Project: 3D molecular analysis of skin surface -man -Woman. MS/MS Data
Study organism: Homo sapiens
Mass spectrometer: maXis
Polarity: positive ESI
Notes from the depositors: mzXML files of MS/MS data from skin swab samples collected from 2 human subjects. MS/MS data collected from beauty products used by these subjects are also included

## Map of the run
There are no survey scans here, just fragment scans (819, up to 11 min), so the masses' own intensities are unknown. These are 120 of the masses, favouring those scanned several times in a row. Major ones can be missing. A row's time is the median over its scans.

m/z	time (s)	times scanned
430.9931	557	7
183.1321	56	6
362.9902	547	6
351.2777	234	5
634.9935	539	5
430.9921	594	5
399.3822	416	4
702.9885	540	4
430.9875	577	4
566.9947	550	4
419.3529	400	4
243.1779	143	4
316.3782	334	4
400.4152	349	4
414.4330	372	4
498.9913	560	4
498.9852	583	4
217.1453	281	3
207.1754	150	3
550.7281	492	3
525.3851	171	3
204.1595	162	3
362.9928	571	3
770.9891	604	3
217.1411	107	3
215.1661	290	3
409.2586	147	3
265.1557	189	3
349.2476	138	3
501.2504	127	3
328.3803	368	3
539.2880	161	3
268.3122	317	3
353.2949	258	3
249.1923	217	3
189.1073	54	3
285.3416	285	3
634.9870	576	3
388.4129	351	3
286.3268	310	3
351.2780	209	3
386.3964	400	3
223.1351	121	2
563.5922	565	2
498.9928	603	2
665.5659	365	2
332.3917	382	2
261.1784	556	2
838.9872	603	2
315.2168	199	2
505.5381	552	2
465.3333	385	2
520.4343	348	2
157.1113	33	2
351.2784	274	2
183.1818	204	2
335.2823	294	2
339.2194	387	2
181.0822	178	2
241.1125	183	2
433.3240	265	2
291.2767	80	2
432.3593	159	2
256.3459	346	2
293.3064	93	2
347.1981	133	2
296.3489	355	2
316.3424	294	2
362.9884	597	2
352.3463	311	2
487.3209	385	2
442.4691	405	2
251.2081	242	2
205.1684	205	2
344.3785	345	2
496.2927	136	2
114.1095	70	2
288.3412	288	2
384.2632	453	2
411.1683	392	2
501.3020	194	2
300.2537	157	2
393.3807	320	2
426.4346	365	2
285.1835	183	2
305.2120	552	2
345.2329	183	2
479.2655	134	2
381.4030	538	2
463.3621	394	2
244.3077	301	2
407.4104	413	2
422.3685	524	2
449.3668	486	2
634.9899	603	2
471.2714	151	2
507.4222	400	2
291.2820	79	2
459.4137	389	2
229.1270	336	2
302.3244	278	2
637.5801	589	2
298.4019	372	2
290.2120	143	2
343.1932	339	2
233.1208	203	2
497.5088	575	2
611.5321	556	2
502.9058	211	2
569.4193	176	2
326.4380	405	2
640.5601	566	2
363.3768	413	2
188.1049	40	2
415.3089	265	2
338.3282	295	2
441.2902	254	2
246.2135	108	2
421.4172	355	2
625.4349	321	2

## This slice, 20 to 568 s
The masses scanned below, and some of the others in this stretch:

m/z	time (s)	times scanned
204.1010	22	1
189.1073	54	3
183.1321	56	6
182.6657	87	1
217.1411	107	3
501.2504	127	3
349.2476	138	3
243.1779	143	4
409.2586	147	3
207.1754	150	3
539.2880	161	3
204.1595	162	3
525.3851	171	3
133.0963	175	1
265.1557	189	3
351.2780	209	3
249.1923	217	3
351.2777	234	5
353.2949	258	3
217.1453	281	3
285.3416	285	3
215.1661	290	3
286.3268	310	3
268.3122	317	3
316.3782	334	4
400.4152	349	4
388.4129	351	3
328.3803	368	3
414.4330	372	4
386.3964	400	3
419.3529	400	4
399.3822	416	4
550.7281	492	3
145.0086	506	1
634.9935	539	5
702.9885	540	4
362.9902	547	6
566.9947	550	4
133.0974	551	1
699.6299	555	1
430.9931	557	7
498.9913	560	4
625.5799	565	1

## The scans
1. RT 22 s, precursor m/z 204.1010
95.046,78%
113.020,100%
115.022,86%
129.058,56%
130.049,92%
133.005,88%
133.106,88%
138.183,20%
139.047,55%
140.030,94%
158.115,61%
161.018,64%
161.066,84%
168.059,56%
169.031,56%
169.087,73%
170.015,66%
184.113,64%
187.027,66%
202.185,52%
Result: Ion formula probably C10H15NNaO2+. Another ion of the same compound would help confirm this. Much of the strong signal is not assigned to this ion.

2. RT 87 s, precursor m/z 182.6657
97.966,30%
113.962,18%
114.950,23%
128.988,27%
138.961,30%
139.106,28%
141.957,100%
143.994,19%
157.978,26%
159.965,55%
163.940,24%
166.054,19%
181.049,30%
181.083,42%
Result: Likely inorganic or metal-containing ion. Estimated probability 0.65.

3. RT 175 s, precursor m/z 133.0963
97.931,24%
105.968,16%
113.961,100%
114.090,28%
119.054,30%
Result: Ion formula probably C5H13N2O2+. Much of the strong signal is not assigned to this ion.

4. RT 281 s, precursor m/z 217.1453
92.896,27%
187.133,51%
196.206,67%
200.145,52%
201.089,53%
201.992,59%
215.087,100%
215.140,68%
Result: Ion formula probably C11H21O4+. This scan alone may not settle the call.

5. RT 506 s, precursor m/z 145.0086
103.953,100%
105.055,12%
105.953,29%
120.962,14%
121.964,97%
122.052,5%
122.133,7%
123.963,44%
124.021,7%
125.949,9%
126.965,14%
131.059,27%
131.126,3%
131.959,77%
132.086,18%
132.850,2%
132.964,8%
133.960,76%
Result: Likely inorganic or metal-containing ion. Estimated probability 0.80.

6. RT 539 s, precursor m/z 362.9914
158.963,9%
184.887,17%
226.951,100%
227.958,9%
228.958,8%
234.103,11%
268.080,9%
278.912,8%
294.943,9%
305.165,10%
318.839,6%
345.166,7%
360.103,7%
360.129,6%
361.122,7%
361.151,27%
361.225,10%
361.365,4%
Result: Likely inorganic or metal-containing ion. This scan alone may not settle the call. Estimated probability 0.78.

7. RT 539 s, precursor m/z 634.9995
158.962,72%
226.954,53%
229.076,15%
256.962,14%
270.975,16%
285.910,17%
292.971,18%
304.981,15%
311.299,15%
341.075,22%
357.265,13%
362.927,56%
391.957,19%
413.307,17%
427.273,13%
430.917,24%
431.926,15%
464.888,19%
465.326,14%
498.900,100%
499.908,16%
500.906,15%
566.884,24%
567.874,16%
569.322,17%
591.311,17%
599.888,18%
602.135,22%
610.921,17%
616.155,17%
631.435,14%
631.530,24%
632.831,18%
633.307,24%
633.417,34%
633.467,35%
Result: Likely inorganic or metal-containing ion. Estimated probability 0.65.

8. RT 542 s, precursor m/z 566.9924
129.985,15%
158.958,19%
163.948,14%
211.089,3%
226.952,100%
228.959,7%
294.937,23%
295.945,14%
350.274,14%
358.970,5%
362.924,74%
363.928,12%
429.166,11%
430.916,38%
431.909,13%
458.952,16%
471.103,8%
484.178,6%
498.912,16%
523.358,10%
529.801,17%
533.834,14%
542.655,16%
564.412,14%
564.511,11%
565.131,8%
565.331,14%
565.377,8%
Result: Likely inorganic or metal-containing ion. Estimated probability 0.80.

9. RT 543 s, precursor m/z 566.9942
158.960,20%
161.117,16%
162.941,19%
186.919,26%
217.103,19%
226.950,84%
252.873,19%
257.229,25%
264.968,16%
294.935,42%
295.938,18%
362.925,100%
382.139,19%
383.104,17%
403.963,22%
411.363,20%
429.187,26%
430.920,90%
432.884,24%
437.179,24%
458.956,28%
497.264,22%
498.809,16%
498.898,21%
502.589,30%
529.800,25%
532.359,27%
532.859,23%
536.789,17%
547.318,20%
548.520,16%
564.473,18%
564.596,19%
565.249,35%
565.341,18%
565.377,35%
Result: Likely inorganic or metal-containing ion. Estimated probability 0.65.

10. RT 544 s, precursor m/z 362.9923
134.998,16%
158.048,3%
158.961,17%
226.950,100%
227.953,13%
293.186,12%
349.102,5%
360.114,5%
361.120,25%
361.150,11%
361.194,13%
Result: Likely inorganic or metal-containing ion. Estimated probability 0.80.

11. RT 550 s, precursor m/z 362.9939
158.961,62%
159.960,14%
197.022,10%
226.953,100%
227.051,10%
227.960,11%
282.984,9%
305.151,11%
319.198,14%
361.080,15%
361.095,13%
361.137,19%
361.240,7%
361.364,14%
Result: Likely inorganic or metal-containing ion. This scan alone may not settle the call. Estimated probability 0.77.

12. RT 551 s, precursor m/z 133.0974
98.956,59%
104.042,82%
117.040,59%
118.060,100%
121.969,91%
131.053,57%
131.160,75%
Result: Ion formula probably C5H13N2O2+.

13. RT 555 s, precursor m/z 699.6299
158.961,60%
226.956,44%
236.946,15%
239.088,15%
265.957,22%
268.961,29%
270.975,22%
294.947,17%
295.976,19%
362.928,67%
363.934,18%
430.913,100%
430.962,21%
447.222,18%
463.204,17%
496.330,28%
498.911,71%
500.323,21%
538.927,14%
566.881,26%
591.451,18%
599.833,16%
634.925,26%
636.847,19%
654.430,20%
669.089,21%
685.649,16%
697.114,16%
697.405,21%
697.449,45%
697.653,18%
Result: Likely inorganic or metal-containing ion. Estimated probability 0.65.

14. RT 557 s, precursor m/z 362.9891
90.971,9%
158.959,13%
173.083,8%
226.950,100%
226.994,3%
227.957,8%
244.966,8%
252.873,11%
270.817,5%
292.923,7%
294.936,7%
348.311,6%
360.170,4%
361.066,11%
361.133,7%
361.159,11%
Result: Likely inorganic or metal-containing ion. Estimated probability 0.65.

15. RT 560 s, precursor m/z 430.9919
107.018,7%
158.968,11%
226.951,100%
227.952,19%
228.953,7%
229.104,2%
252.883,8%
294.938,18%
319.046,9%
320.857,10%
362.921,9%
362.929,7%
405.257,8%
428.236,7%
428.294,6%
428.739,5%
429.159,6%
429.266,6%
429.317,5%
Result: Likely inorganic or metal-containing ion. Estimated probability 0.65.

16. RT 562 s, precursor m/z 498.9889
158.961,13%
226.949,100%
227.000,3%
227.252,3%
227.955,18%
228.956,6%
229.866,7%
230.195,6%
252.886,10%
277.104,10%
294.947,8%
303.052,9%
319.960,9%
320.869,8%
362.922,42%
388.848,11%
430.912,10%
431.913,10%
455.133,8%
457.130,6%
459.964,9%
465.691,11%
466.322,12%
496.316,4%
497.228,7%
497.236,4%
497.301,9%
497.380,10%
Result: Likely inorganic or metal-containing ion. Estimated probability 0.65.

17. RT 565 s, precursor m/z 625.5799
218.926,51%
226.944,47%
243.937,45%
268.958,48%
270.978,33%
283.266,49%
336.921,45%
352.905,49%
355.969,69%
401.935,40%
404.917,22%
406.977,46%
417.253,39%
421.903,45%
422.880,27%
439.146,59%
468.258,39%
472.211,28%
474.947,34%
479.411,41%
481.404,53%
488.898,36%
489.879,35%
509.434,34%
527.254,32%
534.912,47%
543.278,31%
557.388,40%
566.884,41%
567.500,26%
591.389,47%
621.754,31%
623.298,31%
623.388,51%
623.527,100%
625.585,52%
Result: Likely inorganic or metal-containing ion. Estimated probability 0.65.

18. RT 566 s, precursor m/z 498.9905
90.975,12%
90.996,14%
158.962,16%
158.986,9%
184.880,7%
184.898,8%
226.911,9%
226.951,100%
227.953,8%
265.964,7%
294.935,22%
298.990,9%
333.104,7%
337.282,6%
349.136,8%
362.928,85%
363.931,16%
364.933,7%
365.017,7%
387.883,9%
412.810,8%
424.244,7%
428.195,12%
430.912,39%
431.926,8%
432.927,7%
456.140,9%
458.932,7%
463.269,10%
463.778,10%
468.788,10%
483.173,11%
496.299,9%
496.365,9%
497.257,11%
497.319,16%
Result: Likely inorganic or metal-containing ion. Estimated probability 0.65.

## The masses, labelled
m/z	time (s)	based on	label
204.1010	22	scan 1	tentatively C10H15NNaO2+ (the spectrum may be mixed)
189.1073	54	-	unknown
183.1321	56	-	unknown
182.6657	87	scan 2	probably an inorganic or metal-containing ion
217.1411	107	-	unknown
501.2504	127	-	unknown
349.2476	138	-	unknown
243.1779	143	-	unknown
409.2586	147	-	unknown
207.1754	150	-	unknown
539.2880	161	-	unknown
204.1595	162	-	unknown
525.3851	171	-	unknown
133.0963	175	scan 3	tentatively C5H13N2O2+ (the spectrum may be mixed)
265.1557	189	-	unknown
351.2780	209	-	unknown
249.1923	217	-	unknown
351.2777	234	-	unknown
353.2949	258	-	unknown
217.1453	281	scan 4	tentatively C11H21O4+
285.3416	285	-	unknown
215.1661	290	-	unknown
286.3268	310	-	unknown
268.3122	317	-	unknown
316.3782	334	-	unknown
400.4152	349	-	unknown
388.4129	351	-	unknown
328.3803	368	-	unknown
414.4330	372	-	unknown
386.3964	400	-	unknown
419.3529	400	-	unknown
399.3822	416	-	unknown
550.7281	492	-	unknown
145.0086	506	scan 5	probably an inorganic or metal-containing ion
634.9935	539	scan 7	probably an inorganic or metal-containing ion
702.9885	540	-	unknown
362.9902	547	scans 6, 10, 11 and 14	probably an inorganic or metal-containing ion
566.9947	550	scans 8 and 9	probably an inorganic or metal-containing ion
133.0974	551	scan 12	tentatively C5H13N2O2+
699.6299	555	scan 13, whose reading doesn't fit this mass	unknown
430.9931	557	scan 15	probably an inorganic or metal-containing ion
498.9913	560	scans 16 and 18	probably an inorganic or metal-containing ion
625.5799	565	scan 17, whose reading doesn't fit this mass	unknown